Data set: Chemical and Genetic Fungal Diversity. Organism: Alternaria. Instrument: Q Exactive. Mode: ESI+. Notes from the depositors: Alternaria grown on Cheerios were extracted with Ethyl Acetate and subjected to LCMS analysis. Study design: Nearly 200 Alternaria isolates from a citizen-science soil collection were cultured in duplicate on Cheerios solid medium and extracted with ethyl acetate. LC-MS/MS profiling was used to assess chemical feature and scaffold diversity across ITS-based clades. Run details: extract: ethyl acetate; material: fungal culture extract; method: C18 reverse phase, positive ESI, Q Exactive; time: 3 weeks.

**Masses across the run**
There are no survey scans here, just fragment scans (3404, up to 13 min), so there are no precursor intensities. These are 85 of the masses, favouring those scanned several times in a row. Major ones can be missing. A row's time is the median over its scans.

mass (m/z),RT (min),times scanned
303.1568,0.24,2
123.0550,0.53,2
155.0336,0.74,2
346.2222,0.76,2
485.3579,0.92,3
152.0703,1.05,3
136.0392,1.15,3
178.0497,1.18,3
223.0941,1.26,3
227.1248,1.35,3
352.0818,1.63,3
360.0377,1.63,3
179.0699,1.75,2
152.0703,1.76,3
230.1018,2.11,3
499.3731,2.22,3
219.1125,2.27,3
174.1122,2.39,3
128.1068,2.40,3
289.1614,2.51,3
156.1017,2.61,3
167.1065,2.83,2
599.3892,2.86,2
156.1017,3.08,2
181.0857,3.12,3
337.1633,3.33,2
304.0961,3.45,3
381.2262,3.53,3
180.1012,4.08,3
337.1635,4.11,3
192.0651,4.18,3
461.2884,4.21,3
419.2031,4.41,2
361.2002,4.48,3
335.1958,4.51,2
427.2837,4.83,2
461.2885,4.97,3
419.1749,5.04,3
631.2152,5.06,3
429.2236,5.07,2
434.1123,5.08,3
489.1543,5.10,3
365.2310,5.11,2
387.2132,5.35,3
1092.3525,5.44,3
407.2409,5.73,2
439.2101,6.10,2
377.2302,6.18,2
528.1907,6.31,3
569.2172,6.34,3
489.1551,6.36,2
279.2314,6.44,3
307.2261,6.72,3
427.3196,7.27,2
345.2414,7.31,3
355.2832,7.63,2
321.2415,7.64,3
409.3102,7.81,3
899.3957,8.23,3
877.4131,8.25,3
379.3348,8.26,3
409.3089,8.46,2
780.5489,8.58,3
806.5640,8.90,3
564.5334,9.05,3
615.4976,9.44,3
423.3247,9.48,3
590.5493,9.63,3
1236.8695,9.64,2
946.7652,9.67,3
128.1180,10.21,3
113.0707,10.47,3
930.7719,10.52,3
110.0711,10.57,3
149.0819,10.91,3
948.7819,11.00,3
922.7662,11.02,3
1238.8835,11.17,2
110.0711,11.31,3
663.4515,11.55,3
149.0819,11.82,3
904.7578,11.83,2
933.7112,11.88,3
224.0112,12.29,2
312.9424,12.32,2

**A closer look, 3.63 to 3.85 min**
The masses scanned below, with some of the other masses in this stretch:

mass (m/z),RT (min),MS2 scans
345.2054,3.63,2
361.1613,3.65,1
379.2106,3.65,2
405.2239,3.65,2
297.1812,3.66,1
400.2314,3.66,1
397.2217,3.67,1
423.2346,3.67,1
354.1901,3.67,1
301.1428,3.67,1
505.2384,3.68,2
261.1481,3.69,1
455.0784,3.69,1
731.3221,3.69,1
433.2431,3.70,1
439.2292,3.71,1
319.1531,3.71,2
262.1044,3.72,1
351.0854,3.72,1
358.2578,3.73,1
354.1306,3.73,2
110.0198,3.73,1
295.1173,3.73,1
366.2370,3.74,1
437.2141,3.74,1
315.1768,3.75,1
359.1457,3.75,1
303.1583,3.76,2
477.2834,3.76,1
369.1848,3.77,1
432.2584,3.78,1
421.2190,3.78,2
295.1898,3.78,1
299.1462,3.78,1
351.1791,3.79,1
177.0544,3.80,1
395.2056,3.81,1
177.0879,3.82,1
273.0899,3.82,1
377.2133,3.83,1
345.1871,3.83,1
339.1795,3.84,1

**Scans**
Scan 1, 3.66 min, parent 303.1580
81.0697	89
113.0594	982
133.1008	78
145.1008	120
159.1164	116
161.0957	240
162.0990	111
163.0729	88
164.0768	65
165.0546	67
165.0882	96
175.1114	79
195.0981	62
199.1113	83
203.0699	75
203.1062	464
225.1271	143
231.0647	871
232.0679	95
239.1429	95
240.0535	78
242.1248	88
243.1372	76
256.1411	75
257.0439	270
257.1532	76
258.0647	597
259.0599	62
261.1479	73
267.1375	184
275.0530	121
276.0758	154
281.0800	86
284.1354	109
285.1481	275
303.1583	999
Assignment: Ion formula C18H23O4+; adduct and structure open.
Assigned peaks: 81.0697 C6H9+ | 113.0594 C6H9O2+ | 133.1008 C10H13+ | 145.1008 C11H13+ | 159.1164 C12H15+ | 161.0957 C11H13O+ | 165.0546 C9H9O3+ | 175.1114 C12H15O+ | 199.1113 C14H15O+ | 203.0699 C12H11O3+ | 203.1062 C13H15O2+ | 225.1271 C16H17O+ loss of C2H6O3 | 231.0647 C13H11O4+ loss of C5H12 | 239.1429 C17H19O+ loss of CH2O2 + H2O | 243.1372 C16H19O2+ loss of C2H4O2 | 257.1532 C17H21O2+ loss of CH2O2 | 261.1479 C16H21O3+ loss of C2H2O | 267.1375 C18H19O2+ loss of 2 H2O | 285.1481 C18H21O3+ loss of H2O | 303.1583 C18H23O4+ precursor

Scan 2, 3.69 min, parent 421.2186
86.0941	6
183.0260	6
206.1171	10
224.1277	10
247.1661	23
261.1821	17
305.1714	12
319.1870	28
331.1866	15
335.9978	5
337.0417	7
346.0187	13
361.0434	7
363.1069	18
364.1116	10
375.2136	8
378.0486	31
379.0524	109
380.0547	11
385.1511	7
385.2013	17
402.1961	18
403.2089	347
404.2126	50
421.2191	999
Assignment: Likely formula C21H34O7 ([M+Na]+, ion C21H34NaO7+). This scan alone may not settle the call.
Assigned peaks: 247.1661 C14H24NaO2+ | 261.1821 C15H26NaO2+ | 319.1870 C17H28NaO4+ | 331.1866 C18H28NaO4+ loss of C3H6O3 | 403.2089 C21H32NaO6+ loss of H2O | 421.2191 C21H34NaO7+ precursor

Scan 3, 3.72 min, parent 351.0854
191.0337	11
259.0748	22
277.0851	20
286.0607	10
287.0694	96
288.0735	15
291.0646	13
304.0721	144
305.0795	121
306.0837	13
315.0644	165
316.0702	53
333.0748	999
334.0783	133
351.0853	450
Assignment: Likely formula C20H14O6 ([M+H]+, ion C20H15O6+).
Chance of each structure for C20H14O6 [M+H]+: 0.23 4,7,8,9,10-pentahydroxy-8,9-dihydro-7H-perylen-3-one, O=C1C=Cc2c3ccc(O)c4c3c(c3ccc(O)c1c23)C(O)C(O)C4O | 0.20 Stemphyltoxin II, O=C1CCC2(O)c3c(ccc(O)c31)-c1ccc(O)c3c1C2C1OC1C3=O | 0.16 Alteichin, O=C1CC(O)C2c3c(ccc(O)c31)-c1ccc(O)c3c1C2(O)C=CC3=O | 0.41 something else
Assigned peaks: 287.0694 C19H11O3+ loss of CH2O2 + H2O | 304.0721 C19H12O4+• | 305.0795 C19H13O4+ loss of CH2O2 | 315.0644 C20H11O4+ loss of 2 H2O | 333.0748 C20H13O5+ loss of H2O | 351.0853 C20H15O6+ precursor

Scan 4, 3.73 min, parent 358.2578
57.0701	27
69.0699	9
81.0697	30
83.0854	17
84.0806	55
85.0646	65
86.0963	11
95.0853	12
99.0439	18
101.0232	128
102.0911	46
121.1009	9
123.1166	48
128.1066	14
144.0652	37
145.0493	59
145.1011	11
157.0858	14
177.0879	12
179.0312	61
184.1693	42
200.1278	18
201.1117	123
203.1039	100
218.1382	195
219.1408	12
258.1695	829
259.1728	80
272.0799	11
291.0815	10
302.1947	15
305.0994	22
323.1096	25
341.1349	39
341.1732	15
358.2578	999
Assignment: Likely formula C19H35NO5 ([M+H]+, ion C19H36NO5+).
Chance of each structure for C19H35NO5 [M+H]+: 0.20 CCCCOC(=O)CCC(=O)OCCN1C(C)(C)CC(O)CC1(C)C (in silico) | 0.03 CC(C)COC(=O)CCC(=O)OCCN1C(C)(C)CC(O)CC1(C)C (in silico) | 0.77 something else
Assigned peaks: 84.0806 C5H10N+ | 85.0646 C5H9O+ | 101.0232 C4H5O3+ | 102.0911 C5H12NO+ | 123.1166 C9H15+ | 144.0652 C6H10NO3+ | 145.0493 C6H9O4+ | 184.1693 C11H22NO+ | 201.1117 C10H17O4+ | 218.1382 C10H20NO4+ | 258.1695 C13H24NO4+ | 358.2578 C19H36NO5+ precursor

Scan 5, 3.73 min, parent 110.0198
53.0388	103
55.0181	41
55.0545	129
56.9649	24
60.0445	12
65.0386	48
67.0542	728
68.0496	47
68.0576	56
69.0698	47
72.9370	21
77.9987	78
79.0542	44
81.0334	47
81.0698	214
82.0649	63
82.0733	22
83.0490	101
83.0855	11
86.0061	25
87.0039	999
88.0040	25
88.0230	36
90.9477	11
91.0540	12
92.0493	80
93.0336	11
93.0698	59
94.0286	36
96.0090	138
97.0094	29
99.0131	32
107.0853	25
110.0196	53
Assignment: No confident formula. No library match.

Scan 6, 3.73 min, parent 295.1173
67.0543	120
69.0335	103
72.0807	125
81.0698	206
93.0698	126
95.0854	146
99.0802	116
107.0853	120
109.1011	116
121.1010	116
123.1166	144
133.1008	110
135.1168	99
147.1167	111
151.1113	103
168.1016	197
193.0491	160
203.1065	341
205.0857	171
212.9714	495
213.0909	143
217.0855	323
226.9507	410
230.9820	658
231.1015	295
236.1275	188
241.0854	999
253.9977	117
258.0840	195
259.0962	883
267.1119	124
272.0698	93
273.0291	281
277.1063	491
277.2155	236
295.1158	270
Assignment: Likely formula C15H18O6 ([M+H]+, ion C15H19O6+).
Assigned peaks: 67.0543 C5H7+ | 69.0335 C4H5O+ | 81.0698 C6H9+ | 93.0698 C7H9+ | 95.0854 C7H11+ | 99.0802 C6H11O+ | 107.0853 C8H11+ | 109.1011 C8H13+ | 121.1010 C9H13+ | 123.1166 C9H15+ | 133.1008 C10H13+ | 135.1168 C10H15+ | 147.1167 C11H15+ | 151.1113 C10H15O+ | 193.0491 C10H9O4+ | 203.1065 C13H15O2+ loss of C2H4O4 | 205.0857 C12H13O3+ loss of C3H6O3 | 213.0909 C14H13O2+ | 217.0855 C13H13O3+ loss of C2H6O3 | 231.1015 C14H15O3+ loss of CH2O2 + H2O | 241.0854 C15H13O3+ loss of 3 H2O | 259.0962 C15H15O4+ loss of 2 H2O | 277.1063 C15H17O5+ loss of H2O | 295.1158 C15H19O6+ precursor

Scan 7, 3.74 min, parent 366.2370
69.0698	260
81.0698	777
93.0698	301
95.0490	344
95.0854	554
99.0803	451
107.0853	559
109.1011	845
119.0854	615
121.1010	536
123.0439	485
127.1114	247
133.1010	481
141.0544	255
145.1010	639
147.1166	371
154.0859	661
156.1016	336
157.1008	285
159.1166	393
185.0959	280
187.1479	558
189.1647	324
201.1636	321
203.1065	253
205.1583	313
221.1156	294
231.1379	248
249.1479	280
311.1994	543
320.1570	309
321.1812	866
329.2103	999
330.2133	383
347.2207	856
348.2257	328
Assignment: Small ions: 159.1166 C12H15+, 157.1008 C12H13+, 156.1016 C8H14NO2+, 154.0859 C8H12NO2+, 147.1166 C11H15+, 145.1010 C11H13+, 141.0544 C7H9O3+, 133.1010 C10H13+, 127.1114 C8H15O+, 123.0439 C7H7O2+, 121.1010 C9H13+, 119.0854 C9H11+, 109.1011 C8H13+, 107.0853 C8H11+, 99.0803 C6H11O+, 95.0854 C7H11+, 95.0490 C6H7O+, 93.0698 C7H9+, 81.0698 C6H9+, 69.0698 C5H9+. No confident formula. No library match.

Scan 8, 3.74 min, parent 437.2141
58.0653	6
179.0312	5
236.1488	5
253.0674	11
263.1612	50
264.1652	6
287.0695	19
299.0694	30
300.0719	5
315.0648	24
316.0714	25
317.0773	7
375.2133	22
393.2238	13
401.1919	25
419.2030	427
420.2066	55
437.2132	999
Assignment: Likely formula C21H34O8 ([M+Na]+, ion C21H34NaO8+).
Assigned peaks: 263.1612 C14H24NaO3+ | 375.2133 C20H32NaO5+ loss of CH2O3 | 419.2030 C21H32NaO7+ loss of H2O | 437.2132 C21H34NaO8+ precursor

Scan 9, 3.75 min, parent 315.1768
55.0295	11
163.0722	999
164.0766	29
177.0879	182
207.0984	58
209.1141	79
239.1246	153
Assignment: Ion formula C12H23N6O4+; adduct and structure open. This ion alone may not settle the call.
Assigned peaks: 163.0722 C6H7N6+ | 209.1141 C8H13N6O+ | 239.1246 C9H15N6O2+ loss of C3H8O2

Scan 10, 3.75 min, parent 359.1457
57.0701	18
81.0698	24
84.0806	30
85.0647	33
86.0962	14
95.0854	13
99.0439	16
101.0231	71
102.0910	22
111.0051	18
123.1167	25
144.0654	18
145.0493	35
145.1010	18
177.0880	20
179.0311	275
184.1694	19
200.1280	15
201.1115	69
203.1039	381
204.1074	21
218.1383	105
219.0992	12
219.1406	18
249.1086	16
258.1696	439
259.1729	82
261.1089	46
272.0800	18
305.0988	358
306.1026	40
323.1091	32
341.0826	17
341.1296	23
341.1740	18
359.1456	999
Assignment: Likely formula C18H24O6 ([M+Na]+, ion C18H24NaO6+).
Assigned peaks: 57.0701 C4H9+ | 81.0698 C6H9+ | 85.0647 C5H9O+ | 101.0231 C4H5O3+ | 111.0051 C3H4NaO3+ | 123.1167 C9H15+ | 145.0493 C6H9O4+ | 145.1010 C11H13+ | 177.0880 C9H14NaO2+ | 179.0311 C7H8NaO4+ | 201.1115 C10H17O4+ | 203.1039 C11H16NaO2+ | 261.1089 C13H18NaO4+ loss of C5H6O2 | 305.0988 C14H18NaO6+ loss of C4H6 | 359.1456 C18H24NaO6+ precursor

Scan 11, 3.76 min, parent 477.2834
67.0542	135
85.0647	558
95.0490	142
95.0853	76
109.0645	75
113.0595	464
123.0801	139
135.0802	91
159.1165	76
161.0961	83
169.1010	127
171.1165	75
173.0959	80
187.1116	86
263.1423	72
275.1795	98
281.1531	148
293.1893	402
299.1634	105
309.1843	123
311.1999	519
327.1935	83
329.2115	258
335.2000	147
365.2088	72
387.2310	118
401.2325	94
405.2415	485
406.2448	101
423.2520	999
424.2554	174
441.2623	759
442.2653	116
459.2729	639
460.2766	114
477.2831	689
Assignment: Ion formula C27H41O7+; adduct and structure open.
Assigned peaks: 67.0542 C5H7+ | 85.0647 C5H9O+ | 95.0490 C6H7O+ | 95.0853 C7H11+ | 109.0645 C7H9O+ | 113.0595 C6H9O2+ | 123.0801 C8H11O+ | 135.0802 C9H11O+ | 159.1165 C12H15+ | 161.0961 C11H13O+ | 169.1010 C13H13+ | 171.1165 C13H15+ | 173.0959 C12H13O+ | 187.1116 C13H15O+ | 299.1634 C19H23O3+ | 311.1999 C21H27O2+ | 329.2115 C21H29O3+ | 387.2310 C27H31O2+ | 401.2325 C24H33O5+ loss of C3H8O2 | 405.2415 C27H33O3+ | 423.2520 C27H35O4+ loss of 3 H2O | 441.2623 C27H37O5+ loss of 2 H2O | 459.2729 C27H39O6+ loss of H2O | 477.2831 C27H41O7+ precursor

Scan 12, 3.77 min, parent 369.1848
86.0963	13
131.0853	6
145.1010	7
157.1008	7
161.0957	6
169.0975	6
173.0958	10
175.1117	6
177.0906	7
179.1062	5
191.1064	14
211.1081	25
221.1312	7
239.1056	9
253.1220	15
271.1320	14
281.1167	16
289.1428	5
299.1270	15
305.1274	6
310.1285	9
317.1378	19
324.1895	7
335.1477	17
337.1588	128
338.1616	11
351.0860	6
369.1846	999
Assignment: Mass differences fit CH4O to 337.1588. Small ions: 157.1008 C12H13+, 145.1010 C11H13+, 86.0963 C5H12N+. No confident formula. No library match.

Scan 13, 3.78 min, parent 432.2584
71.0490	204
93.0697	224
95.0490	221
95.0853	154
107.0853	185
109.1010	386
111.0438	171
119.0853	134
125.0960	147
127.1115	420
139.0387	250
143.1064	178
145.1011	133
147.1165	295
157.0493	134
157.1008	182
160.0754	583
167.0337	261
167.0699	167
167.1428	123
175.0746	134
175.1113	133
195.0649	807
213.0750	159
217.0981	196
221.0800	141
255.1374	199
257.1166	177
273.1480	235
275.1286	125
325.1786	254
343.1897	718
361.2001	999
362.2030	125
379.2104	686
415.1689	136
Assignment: Elutes with scan 8, and together they fit one molecule, C21H34O8, as [M+Na]+ there and [M+NH4]+ here. The ion is then C21H38NO8+.
Assigned peaks: 71.0490 C4H7O+ | 93.0697 C7H9+ | 95.0490 C6H7O+ | 95.0853 C7H11+ | 107.0853 C8H11+ | 109.1010 C8H13+ | 111.0438 C6H7O2+ | 119.0853 C9H11+ | 125.0960 C8H13O+ | 127.1115 C8H15O+ | 139.0387 C7H7O3+ | 143.1064 C8H15O2+ | 145.1011 C11H13+ | 147.1165 C11H15+ | 157.0493 C7H9O4+ | 157.1008 C12H13+ | 160.0754 C10H10NO+ | 167.0337 C8H7O4+ | 167.0699 C9H11O3+ | 167.1428 C11H19O+ | 175.0746 C11H11O2+ | 175.1113 C12H15O+ | 195.0649 C10H11O4+ | 213.0750 C10H13O5+ | 221.0800 C12H13O4+ | 343.1897 C21H27O4+ | 361.2001 C21H29O5+ | 379.2104 C21H31O6+ loss of 2 H2O + NH3

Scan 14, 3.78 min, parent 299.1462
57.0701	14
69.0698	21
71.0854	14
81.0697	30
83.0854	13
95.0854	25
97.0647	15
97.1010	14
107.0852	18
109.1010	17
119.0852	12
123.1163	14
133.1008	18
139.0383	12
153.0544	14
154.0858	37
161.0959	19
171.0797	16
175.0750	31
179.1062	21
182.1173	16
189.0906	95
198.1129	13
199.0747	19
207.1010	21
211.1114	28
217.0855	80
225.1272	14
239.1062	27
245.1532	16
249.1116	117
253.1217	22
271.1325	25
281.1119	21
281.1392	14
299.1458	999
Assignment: Tentative composition C13H24NaO6+. This ion alone may not settle the call.
Assigned peaks: 57.0701 C4H9+ | 69.0698 C5H9+ | 71.0854 C5H11+ | 81.0697 C6H9+ | 83.0854 C6H11+ | 95.0854 C7H11+ | 97.0647 C6H9O+ | 97.1010 C7H13+ | 107.0852 C8H11+ | 109.1010 C8H13+ | 119.0852 C9H11+ | 123.1163 C9H15+ | 133.1008 C10H13+ | 139.0383 C7H7O3+ | 153.0544 C8H9O3+ | 161.0959 C11H13O+ | 171.0797 C12H11O+ | 175.0750 C11H11O2+ | 179.1062 C11H15O2+ | 189.0906 C12H13O2+ | 207.1010 C12H15O3+ | 299.1458 C13H24NaO6+ precursor

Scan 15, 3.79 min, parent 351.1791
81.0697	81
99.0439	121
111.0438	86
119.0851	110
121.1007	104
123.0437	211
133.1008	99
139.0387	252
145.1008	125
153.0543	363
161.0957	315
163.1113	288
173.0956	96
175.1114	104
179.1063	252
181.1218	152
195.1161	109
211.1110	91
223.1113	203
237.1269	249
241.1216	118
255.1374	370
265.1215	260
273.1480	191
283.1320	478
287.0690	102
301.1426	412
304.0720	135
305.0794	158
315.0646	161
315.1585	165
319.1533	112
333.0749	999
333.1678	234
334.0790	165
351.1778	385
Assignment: Likely formula C19H26O6 ([M+H]+, ion C19H27O6+).
Chance of each structure for C19H26O6 [M+H]+: 0.07 COC(=O)C(C)=CCCC(C)=CCC1(CC(=O)O)CC(=O)CCC1=O | 0.03 C=C(CCC(=O)O)C1CCC2(C)OC3=C(CC12)C(=O)C(OC)CC3O (in silico) | 0.90 something else
Assigned peaks: 81.0697 C6H9+ | 99.0439 C5H7O2+ | 111.0438 C6H7O2+ | 119.0851 C9H11+ | 121.1007 C9H13+ | 123.0437 C7H7O2+ | 133.1008 C10H13+ | 139.0387 C7H7O3+ | 145.1008 C11H13+ | 153.0543 C8H9O3+ | 161.0957 C11H13O+ | 163.1113 C11H15O+ | 173.0956 C12H13O+ | 175.1114 C12H15O+ | 179.1063 C11H15O2+ | 181.1218 C11H17O2+ | 223.1113 C16H15O+ | 237.1269 C17H17O+ | 241.1216 C16H17O2+ | 255.1374 C17H19O2+ | 265.1215 C18H17O2+ | 273.1480 C17H21O3+ loss of C2H6O3 | 283.1320 C18H19O3+ | 301.1426 C18H21O4+ | 315.1585 C19H23O4+ loss of 2 H2O | 319.1533 C18H23O5+ loss of CH4O | 333.1678 C19H25O5+ loss of H2O | 351.1778 C19H27O6+ precursor

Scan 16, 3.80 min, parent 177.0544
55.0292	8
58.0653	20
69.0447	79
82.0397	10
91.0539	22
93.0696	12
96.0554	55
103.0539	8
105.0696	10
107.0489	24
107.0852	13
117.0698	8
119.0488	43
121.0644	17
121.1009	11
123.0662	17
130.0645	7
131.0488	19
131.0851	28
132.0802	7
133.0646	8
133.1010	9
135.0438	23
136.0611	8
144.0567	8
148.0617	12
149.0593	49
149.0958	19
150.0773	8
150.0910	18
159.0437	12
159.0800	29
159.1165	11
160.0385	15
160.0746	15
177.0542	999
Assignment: Tentative composition C10H9O3+.

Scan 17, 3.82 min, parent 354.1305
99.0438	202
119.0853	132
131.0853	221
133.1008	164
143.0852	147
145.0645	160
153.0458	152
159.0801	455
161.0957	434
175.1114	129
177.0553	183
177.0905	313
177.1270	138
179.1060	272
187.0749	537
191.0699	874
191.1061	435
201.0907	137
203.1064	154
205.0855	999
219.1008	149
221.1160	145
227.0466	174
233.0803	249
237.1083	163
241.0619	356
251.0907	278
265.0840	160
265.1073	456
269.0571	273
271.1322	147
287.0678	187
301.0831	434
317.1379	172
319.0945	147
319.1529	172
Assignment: Probably not a sample metabolite as such: calcium adduct ion, CaC11H26N2O8+.

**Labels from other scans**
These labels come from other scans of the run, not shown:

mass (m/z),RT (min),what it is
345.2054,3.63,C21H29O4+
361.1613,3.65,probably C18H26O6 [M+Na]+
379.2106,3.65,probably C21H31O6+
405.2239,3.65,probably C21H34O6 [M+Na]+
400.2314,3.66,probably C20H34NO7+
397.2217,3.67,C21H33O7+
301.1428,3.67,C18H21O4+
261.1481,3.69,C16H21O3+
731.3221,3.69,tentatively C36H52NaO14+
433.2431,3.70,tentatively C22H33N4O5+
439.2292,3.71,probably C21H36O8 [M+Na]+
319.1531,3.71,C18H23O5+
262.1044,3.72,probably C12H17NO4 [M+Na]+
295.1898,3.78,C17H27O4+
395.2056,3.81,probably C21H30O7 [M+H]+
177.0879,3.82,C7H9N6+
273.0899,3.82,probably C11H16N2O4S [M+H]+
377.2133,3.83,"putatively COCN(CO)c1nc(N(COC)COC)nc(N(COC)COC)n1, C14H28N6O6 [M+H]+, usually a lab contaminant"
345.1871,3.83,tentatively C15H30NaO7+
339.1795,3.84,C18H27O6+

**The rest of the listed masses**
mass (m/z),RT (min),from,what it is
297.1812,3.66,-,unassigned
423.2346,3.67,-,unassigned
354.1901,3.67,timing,probably [M+NH4]+ of the molecule that gives 359.1457 (C18H24O6)
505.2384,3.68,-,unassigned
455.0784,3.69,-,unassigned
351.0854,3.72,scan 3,probably C20H14O6 [M+H]+
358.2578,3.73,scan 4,probably C19H35NO5 [M+H]+
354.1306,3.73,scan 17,probably a calcium adduct ion
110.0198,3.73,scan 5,unassigned
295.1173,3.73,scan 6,probably C15H18O6 [M+H]+
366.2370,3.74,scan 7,unassigned
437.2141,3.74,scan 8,probably C21H34O8 [M+Na]+
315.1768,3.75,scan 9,probably C12H23N6O4+
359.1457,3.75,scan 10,probably C18H24O6 [M+Na]+
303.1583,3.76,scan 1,C18H23O4+
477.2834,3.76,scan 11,C27H41O7+
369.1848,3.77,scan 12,unassigned
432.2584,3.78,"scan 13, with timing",probably [M+NH4]+ of the molecule that gives 437.2141 (C21H34O8)
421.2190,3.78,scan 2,probably C21H34O7 [M+Na]+
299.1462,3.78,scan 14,tentatively C13H24NaO6+
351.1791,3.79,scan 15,probably C19H26O6 [M+H]+
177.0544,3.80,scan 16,tentatively C10H9O3+

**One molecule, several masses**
- At 3.74 min, 2 masses probably come from one molecule, C21H34O8: 437.2141 [M+Na]+ and 432.2584 [M+NH4]+.
- At 3.75 min, 2 masses probably come from one molecule, C18H24O6: 359.1457 [M+Na]+ and 354.1901 [M+NH4]+.